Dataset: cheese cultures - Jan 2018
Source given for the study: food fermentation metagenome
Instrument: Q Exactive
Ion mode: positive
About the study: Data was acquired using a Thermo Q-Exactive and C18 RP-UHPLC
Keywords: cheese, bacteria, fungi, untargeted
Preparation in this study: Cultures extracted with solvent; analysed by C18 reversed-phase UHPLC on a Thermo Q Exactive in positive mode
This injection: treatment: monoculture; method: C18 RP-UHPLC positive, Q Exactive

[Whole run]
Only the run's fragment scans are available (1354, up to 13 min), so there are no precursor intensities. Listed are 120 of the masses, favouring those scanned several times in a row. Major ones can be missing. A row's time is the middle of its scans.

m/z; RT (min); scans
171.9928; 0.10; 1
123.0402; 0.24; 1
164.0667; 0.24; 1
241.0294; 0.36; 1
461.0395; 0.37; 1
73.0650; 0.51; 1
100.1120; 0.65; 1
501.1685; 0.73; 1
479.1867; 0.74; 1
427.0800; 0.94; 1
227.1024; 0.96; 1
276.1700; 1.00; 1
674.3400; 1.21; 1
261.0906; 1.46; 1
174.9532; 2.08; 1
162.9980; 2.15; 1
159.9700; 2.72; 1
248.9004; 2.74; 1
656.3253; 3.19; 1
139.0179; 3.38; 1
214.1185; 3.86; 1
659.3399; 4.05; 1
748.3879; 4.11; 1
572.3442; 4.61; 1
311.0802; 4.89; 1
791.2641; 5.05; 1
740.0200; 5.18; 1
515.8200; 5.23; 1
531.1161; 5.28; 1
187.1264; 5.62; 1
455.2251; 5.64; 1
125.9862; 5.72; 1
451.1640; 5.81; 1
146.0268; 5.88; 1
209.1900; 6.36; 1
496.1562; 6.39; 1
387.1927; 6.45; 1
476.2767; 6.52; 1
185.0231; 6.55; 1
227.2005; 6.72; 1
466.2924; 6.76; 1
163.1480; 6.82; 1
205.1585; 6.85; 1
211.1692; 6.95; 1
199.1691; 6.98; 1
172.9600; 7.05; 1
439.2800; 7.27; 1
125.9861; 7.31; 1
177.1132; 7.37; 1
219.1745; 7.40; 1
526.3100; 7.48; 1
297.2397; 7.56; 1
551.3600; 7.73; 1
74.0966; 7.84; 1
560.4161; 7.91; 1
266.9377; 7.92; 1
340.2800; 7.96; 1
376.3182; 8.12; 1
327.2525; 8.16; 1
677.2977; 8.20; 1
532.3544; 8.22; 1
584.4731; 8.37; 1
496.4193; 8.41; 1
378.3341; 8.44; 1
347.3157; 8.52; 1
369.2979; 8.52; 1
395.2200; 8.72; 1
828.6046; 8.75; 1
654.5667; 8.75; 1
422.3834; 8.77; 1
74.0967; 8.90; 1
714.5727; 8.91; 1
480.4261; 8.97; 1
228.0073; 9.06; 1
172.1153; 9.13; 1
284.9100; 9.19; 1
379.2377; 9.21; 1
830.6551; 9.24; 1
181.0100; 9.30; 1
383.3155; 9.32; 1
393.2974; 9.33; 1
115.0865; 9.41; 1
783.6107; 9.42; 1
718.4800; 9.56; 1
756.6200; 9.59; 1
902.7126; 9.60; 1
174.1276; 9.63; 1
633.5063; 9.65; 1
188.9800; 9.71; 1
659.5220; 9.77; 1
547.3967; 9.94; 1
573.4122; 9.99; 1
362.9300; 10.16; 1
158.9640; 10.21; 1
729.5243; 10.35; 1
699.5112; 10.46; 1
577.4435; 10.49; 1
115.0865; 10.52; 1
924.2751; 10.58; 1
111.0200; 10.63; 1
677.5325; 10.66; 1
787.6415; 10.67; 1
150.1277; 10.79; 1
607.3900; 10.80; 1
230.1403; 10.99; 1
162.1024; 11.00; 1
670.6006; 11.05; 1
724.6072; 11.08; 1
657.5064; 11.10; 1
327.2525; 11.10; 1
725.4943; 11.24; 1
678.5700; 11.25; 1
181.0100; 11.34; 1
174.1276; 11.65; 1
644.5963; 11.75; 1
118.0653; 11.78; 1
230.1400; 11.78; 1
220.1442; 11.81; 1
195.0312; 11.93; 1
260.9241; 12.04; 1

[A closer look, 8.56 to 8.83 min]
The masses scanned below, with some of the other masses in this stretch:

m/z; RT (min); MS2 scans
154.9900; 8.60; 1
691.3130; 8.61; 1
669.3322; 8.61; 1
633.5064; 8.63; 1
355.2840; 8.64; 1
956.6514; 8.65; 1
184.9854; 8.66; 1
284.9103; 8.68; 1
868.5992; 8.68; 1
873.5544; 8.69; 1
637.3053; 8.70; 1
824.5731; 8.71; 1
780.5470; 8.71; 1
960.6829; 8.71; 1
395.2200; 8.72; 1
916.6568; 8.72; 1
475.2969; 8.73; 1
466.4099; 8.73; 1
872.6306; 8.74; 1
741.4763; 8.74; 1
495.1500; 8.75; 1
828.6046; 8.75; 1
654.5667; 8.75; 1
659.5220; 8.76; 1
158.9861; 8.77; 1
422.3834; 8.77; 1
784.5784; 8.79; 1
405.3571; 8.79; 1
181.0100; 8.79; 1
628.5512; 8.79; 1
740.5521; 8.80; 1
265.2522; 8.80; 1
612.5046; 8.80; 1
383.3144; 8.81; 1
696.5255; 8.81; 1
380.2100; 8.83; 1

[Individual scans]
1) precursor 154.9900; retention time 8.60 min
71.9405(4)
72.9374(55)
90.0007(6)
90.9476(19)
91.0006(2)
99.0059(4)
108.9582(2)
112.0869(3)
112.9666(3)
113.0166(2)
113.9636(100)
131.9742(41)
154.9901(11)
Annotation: Reads as inorganic or metal-containing ion.

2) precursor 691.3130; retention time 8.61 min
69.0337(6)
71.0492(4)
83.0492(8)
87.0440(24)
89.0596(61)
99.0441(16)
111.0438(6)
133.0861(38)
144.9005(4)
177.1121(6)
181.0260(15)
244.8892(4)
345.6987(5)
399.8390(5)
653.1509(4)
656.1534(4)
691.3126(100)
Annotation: Ion C34H54NaO9P2+, likely [M+Na]+ of C34H54O9P2; structure open. This ion alone may not settle the call.
Peak formulas, by exact mass:
  69.0337: C4H5O+
  71.0492: C4H7O+
  83.0492: C5H7O+
  87.0440: C4H7O2+
  99.0441: C5H7O2+
  111.0438: C6H7O2+
  691.3126: precursor

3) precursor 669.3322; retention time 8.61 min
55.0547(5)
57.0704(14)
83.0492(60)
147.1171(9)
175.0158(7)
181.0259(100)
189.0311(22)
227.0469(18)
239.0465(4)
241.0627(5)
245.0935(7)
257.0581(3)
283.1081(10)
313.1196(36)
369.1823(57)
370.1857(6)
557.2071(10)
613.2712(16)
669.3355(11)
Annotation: Comes out with scan 2, and together they fit one molecule, C34H54O9P2, as [M+Na]+ there and [M+H]+ here. That would make the ion C34H55O9P2+.
Peak formulas, by exact mass:
  55.0547: C4H7+
  57.0704: C4H9+
  83.0492: C5H7O+
  147.1171: C11H15+
  175.0158: C6H8O4P+
  181.0259: C5H10O5P+
  189.0311: C7H10O4P+
  227.0469: C10H12O4P+
  239.0465: C11H12O4P+
  241.0627: C11H14O4P+
  245.0935: C11H18O4P+
  283.1081: C14H20O4P+
  313.1196: C15H22O5P+
  369.1823: C19H30O5P+
  557.2071: C26H39O9P2+ loss of C8H16
  613.2712: C30H47O9P2+ loss of C4H8
  669.3355: precursor
Possible structures for C34H54O9P2 [M+H]+ (probability):
  COP(=O)(OCC1(CO)COP(=O)(Oc2ccc(C(C)(C)C)cc2C(C)(C)C)OC1)Oc1ccc(C(C)(C)C)cc1C(C)(C)C (in silico) 19%
  none of these 81%

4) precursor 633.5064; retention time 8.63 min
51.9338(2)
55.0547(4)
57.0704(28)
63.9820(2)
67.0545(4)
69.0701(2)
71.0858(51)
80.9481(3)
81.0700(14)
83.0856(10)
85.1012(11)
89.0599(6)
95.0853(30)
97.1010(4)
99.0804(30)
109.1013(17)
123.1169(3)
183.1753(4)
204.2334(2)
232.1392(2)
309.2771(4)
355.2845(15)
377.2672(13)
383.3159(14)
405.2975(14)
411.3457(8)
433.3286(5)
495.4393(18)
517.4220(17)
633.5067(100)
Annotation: Ion C37H70NaO6+, likely [M+Na]+ of C37H70O6; structure open. Class: Glycerolipids.
Peak formulas, by exact mass:
  55.0547: C4H7+
  57.0704: C4H9+
  67.0545: C5H7+
  69.0701: C5H9+
  71.0858: C5H11+
  81.0700: C6H9+
  83.0856: C6H11+
  85.1012: C6H13+
  95.0853: C7H11+
  97.1010: C7H13+
  99.0804: C6H11O+
  109.1013: C8H13+
  123.1169: C9H15+
  309.2771: C18H38NaO2+
  355.2845: C21H39O4+
  377.2672: C21H38NaO4+
  383.3159: C23H43O4+
  405.2975: C23H42NaO4+
  433.3286: C25H46NaO4+
  517.4220: C31H58NaO4+ loss of C6H12O2
  633.5067: precursor

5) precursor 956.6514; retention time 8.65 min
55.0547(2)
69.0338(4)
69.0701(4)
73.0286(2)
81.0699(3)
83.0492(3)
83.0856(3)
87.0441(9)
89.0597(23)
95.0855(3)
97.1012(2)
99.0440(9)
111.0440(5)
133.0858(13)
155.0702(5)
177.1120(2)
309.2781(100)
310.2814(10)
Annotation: Ion formula probably C48H94NO17+.
Peak formulas, by exact mass:
  87.0441: C4H7O2+
  89.0597: C4H9O2+
  99.0440: C5H7O2+
  111.0440: C6H7O2+
  133.0858: C6H13O3+
  155.0702: C8H11O3+
  309.2781: C20H37O2+

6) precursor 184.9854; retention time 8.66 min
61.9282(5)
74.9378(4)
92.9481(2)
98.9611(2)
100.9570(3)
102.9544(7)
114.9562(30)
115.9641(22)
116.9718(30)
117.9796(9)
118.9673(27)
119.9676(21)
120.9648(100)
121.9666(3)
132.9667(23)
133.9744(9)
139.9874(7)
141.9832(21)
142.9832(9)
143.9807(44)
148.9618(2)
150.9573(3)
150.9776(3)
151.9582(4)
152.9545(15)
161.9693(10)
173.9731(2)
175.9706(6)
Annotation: Reads as inorganic or metal-containing ion.

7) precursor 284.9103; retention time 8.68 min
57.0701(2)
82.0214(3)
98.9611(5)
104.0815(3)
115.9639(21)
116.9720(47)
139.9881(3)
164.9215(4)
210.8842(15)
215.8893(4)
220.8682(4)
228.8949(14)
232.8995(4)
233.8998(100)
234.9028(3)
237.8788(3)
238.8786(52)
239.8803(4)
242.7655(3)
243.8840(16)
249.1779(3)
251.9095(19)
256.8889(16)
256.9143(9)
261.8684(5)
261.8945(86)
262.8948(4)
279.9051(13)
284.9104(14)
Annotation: Reads as inorganic or metal-containing ion.

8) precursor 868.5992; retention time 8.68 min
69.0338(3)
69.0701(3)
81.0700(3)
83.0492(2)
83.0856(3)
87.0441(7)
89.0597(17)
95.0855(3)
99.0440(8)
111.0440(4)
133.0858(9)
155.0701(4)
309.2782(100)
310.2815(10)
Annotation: Ion formula probably C44H86NO15+.
Peak formulas, by exact mass:
  87.0441: C4H7O2+
  89.0597: C4H9O2+
  99.0440: C5H7O2+
  133.0858: C6H13O3+
  309.2782: C20H37O2+

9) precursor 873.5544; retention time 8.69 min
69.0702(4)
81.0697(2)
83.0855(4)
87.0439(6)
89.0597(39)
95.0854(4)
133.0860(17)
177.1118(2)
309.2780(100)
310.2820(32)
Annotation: Low-mass fragments fit 133.0860 C6H13O3+, 89.0597 C4H9O2+, 87.0439 C4H7O2+. Possible markers: 133.0860 (polyethylene glycol unit), 89.0597 (polyethylene glycol unit).

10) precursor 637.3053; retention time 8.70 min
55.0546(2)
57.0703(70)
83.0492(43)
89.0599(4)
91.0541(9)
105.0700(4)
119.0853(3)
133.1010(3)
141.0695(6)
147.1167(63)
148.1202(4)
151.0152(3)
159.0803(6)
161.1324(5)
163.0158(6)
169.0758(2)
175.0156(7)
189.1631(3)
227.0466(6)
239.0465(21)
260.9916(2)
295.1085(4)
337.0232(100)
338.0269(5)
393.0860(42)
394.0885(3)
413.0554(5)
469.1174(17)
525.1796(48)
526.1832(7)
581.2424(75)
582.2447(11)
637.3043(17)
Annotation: Ion formula probably C33H51O8P2+.
Peak formulas, by exact mass:
  57.0703: C4H9+
  83.0492: C5H7O+
  91.0541: C7H7+
  141.0695: C11H9+
  147.1167: C11H15+
  159.0803: C11H11O+
  161.1324: C12H17+
  163.0158: C5H8O4P+
  175.0156: C6H8O4P+
  227.0466: C10H12O4P+
  239.0465: C11H12O4P+
  295.1085: C15H20O4P+
  337.0232: C11H15O8P2+
  393.0860: C15H23O8P2+
  413.0554: C17H19O8P2+
  469.1174: C21H27O8P2+ loss of C12H24
  525.1796: C25H35O8P2+ loss of C8H16
  581.2424: C29H43O8P2+ loss of C4H8
  637.3043: precursor
Possible structures for C33H50O8P2 [M+H]+ (probability):
  CC(C)(C)c1ccc(OP2(=O)OCC3(CO2)COP(=O)(Oc2ccc(C(C)(C)C)cc2C(C)(C)C)OC3)c(C(C)(C)C)c1 49%
  none of these 51%

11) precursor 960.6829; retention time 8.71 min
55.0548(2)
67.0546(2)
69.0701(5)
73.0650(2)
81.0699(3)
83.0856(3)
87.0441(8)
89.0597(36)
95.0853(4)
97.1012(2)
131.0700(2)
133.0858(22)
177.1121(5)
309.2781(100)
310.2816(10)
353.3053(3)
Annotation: Low-mass fragments fit 133.0858 C6H13O3+, 89.0597 C4H9O2+, 87.0441 C4H7O2+, 69.0701 C5H9+. Possible markers: 133.0858 (polyethylene glycol unit), 89.0597 (polyethylene glycol unit).

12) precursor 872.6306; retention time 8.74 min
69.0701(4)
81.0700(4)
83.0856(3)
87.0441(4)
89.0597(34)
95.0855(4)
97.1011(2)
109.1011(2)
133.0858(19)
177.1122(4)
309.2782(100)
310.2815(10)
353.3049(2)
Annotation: Ion C44H90NO15+, likely [M+NH4]+ of C44H86O15; structure open.
Peak formulas, by exact mass:
  69.0701: C5H9+
  87.0441: C4H7O2+
  89.0597: C4H9O2+
  133.0858: C6H13O3+
  177.1122: C8H17O4+
  309.2782: C20H37O2+
Possible structures for C44H86O15 [M+NH4]+ (probability):
  CCCCCCCCC=CCCCCCCCC(=O)OCCOCCOCCOCCOCCOCCOCCOCCOCCOCCOCCOCCOCCO (in silico) 20%
  none of these 80%

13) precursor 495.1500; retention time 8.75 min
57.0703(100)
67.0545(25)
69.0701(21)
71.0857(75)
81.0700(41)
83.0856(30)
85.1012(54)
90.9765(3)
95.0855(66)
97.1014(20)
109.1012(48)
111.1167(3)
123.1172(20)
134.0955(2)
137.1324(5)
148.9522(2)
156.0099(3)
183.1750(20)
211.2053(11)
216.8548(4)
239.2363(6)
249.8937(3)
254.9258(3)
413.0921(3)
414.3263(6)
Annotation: Level 4: C23H27O12+.
Peak formulas, by exact mass:
  57.0703: C4H9+
  67.0545: C5H7+
  69.0701: C5H9+
  71.0857: C5H11+
  81.0700: C6H9+
  83.0856: C6H11+
  85.1012: C6H13+
  95.0855: C7H11+
  97.1014: C7H13+
  109.1012: C8H13+
  123.1172: C9H15+
  137.1324: C10H17+

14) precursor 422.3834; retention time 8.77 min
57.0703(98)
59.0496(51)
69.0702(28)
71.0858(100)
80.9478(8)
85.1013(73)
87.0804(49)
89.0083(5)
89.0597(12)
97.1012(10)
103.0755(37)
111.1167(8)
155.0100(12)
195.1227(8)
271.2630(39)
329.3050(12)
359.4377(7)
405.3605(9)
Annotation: Ion C23H52NO5+, likely [M+NH4]+ of C23H48O5; structure open. Class: Organooxygen compounds.
Peak formulas, by exact mass:
  57.0703: C4H9+
  59.0496: C3H7O+
  69.0702: C5H9+
  71.0858: C5H11+
  85.1013: C6H13+
  87.0804: C5H11O+
  97.1012: C7H13+
  103.0755: C5H11O2+
  111.1167: C8H15+
  195.1227: C8H19O5+
  329.3050: C20H41O3+

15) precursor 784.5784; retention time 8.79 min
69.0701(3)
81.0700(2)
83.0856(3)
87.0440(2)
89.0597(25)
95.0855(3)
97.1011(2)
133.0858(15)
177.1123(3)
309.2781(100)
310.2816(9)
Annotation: Ion C40H82NO13+, likely [M+NH4]+ of C40H78O13; structure open.
Peak formulas, by exact mass:
  89.0597: C4H9O2+
  133.0858: C6H13O3+
  309.2781: C20H37O2+
Possible structures for C40H78O13 [M+NH4]+ (probability):
  CCCCCCCCC=CCCCCCCCC(=O)OCCOCCOCCOCCOCCOCCOCCOCCOCCOCCOCCO (in silico) 20%
  none of these 80%

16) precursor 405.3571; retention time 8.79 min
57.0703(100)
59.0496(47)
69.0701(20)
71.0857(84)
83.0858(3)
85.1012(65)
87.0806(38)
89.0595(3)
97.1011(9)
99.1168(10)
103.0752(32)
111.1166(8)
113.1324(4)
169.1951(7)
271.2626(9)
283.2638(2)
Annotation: Appears at about the same time as scan 14, and the two masses fit one molecule, C23H48O5, as [M+NH4]+ there and [M+H]+ here. So this ion is probably C23H49O5+.
Peak formulas, by exact mass:
  57.0703: C4H9+
  59.0496: C3H7O+
  69.0701: C5H9+
  71.0857: C5H11+
  85.1012: C6H13+
  87.0806: C5H11O+
  97.1011: C7H13+
  99.1168: C7H15+
  103.0752: C5H11O2+
  111.1166: C8H15+
  113.1324: C8H17+
  169.1951: C12H25+
  271.2626: C17H35O2+ loss of C6H14O3

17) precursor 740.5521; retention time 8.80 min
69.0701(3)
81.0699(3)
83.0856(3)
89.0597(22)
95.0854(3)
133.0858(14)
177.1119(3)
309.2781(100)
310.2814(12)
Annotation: Ion C38H78NO12+, likely [M+NH4]+ of C38H74O12; structure open. Class: Fatty Acyls.
Peak formulas, by exact mass:
  89.0597: C4H9O2+
  133.0858: C6H13O3+
  309.2781: C20H37O2+
Possible structures for C38H74O12 [M+NH4]+ (probability):
  CCCCCCCCC=CCCCCCCCC(=O)OCCOCCOCCOCCOCCOCCOCCOCCOCCOCCO (in silico) 22%
  none of these 78%

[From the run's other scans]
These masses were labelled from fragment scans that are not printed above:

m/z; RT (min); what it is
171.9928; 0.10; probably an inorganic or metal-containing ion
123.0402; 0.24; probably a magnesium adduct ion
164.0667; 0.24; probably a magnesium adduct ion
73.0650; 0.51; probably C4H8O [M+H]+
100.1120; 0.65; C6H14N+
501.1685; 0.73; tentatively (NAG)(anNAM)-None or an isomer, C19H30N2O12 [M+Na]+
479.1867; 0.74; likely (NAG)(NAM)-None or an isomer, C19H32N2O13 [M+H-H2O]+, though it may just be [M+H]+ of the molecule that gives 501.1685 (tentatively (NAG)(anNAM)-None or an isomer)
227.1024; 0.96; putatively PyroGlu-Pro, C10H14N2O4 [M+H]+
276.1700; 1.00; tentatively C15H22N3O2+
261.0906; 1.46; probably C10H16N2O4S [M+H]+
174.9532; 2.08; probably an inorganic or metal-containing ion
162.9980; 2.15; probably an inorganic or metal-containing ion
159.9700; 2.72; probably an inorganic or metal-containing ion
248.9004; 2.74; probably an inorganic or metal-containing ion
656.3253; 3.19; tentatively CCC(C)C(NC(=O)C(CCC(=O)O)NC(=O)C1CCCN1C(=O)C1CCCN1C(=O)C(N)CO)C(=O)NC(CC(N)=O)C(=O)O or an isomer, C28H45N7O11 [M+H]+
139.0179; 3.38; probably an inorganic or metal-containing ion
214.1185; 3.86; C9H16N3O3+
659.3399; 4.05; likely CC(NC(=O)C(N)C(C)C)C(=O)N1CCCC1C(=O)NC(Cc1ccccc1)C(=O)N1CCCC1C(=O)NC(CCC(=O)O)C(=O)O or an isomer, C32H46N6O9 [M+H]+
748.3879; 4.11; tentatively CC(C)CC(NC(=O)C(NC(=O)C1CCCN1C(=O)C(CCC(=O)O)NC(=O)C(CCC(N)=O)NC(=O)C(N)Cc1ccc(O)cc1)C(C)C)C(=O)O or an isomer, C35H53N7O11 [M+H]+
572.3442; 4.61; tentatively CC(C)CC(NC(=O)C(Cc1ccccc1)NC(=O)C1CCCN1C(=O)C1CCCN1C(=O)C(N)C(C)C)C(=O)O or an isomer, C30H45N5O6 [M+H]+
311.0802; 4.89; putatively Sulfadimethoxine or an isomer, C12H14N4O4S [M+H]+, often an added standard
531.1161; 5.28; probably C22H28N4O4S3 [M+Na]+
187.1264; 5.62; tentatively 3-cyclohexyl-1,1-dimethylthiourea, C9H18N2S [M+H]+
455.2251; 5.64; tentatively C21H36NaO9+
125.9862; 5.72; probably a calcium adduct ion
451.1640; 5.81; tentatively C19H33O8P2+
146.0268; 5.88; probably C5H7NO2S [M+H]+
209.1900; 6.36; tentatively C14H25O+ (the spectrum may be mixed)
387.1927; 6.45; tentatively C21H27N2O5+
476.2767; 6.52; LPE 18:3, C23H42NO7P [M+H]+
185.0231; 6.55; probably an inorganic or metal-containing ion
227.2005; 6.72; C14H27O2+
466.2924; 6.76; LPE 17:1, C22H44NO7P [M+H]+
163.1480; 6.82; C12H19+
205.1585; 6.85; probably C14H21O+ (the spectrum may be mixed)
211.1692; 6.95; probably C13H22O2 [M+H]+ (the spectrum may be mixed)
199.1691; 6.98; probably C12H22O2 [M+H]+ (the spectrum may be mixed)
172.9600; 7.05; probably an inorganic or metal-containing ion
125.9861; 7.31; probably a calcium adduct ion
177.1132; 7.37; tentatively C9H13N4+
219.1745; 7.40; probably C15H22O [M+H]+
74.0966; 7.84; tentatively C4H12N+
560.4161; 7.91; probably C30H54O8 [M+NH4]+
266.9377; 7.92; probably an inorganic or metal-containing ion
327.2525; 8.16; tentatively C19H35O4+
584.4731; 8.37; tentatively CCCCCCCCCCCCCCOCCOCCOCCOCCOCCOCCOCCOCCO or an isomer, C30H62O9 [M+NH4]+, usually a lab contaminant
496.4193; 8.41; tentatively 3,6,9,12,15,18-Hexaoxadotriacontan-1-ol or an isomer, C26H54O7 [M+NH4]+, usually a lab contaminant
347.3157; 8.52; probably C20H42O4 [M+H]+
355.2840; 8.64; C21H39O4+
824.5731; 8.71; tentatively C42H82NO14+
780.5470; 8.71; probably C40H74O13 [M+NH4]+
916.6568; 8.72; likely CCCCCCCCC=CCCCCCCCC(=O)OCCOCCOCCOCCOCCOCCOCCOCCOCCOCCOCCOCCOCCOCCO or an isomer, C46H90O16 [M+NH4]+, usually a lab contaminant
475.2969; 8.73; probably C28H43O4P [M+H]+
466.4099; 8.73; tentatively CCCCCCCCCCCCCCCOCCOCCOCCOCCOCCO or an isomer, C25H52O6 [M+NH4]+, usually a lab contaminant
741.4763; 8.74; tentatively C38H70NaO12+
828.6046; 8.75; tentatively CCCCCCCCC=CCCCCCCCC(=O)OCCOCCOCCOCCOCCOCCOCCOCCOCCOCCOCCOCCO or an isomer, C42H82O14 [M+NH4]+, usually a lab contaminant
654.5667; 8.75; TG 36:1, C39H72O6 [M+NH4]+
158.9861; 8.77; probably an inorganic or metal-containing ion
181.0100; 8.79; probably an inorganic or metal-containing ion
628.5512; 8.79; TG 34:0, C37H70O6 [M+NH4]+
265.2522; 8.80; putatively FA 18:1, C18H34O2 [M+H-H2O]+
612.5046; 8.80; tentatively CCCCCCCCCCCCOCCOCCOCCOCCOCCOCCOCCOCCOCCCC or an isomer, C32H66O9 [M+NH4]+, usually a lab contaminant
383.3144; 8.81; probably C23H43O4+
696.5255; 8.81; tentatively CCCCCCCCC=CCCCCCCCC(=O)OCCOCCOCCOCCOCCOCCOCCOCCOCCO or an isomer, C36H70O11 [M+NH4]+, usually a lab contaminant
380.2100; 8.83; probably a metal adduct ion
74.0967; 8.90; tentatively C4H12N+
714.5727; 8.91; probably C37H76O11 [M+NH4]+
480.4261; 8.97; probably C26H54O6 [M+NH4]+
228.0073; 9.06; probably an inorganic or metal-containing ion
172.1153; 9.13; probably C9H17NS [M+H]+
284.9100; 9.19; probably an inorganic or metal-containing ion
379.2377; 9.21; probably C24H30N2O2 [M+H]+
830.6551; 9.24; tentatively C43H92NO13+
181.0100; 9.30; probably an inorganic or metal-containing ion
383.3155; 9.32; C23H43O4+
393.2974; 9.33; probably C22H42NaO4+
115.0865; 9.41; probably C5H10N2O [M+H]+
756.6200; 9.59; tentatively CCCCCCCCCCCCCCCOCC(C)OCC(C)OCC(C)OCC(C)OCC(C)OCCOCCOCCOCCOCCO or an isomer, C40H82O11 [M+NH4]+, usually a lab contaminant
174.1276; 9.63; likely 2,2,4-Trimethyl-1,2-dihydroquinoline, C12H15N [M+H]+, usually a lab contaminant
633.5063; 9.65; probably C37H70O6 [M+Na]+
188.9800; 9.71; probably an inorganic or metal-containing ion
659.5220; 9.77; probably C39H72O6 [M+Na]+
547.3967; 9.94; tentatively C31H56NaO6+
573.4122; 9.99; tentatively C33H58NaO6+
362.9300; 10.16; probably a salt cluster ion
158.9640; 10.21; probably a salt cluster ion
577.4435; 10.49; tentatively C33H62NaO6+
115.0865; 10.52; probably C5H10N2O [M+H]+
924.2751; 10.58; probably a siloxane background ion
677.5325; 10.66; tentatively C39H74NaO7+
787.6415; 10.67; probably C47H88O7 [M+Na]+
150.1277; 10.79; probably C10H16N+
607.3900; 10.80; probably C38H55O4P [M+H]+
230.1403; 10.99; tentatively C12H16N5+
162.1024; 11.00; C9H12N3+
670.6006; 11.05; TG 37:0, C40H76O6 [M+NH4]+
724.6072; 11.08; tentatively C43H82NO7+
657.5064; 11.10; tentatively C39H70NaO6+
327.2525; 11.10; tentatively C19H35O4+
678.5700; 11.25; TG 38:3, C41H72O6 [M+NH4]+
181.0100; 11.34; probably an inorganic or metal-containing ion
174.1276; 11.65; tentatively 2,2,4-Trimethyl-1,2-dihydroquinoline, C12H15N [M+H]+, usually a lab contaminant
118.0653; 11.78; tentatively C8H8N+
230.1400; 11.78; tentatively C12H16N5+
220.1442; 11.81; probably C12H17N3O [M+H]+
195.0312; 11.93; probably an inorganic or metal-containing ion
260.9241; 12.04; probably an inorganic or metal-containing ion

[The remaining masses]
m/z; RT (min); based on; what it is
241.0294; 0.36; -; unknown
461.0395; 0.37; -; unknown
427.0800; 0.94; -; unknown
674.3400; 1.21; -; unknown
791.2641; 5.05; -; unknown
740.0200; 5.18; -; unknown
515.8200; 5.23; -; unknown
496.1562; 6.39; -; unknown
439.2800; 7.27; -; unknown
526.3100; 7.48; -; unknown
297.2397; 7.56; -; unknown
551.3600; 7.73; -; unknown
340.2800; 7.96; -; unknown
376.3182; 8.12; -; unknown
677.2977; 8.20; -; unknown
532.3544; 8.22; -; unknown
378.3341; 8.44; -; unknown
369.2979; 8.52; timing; probably [M+Na]+ of the molecule that gives 347.3157 (C20H42O4)
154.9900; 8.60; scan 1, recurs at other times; probably an inorganic or metal-containing ion (perhaps background, or a peak's tail)
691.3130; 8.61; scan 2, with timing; probably [M+Na]+ of the molecule that gives 669.3322 (C34H54O9P2)
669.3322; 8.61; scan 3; probably C34H54O9P2 [M+H]+
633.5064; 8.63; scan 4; probably C37H70O6 [M+Na]+
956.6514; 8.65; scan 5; tentatively C48H94NO17+
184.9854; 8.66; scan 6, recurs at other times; probably an inorganic or metal-containing ion (perhaps background, or a peak's tail)
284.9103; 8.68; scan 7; probably an inorganic or metal-containing ion
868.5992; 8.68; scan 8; tentatively C44H86NO15+
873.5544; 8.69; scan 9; unknown
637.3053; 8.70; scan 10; tentatively C33H51O8P2+
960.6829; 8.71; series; probably a PEG-type polymer or detergent, one of a series with steps of C2H4O
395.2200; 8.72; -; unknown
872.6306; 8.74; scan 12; probably C44H86O15 [M+NH4]+, in a PEG-type series, so probably a contaminant
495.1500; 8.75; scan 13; C23H27O12+
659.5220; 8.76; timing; probably [M+Na]+ of the molecule that gives 654.5667 (TG 36:1)
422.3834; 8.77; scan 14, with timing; probably [M+NH4]+ of the molecule that gives 405.3571 (C23H48O5)
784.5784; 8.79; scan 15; probably C40H78O13 [M+NH4]+, in a PEG-type series, so probably a contaminant
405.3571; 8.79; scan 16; probably C23H48O5 [M+H]+
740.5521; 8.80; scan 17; probably C38H74O12 [M+NH4]+, in a PEG-type series, so probably a contaminant
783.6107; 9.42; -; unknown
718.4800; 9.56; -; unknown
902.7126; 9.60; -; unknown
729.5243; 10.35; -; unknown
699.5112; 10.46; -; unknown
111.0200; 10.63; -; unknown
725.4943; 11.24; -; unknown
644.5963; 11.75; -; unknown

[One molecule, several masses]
- At 8.52 min, 2 masses probably come from one molecule, C20H42O4: 347.3157 [M+H]+ and 369.2979 [M+Na]+.
- At 8.61 min, 2 masses probably come from one molecule, C34H54O9P2: 669.3322 [M+H]+ and 691.3130 [M+Na]+.
- At 8.75 min, 2 masses probably come from one molecule, TG 36:1 (C39H72O6): 654.5667 [M+NH4]+ and 659.5220 [M+Na]+.
- At 8.79 min, 2 masses probably come from one molecule, C23H48O5: 405.3571 [M+H]+ and 422.3834 [M+NH4]+.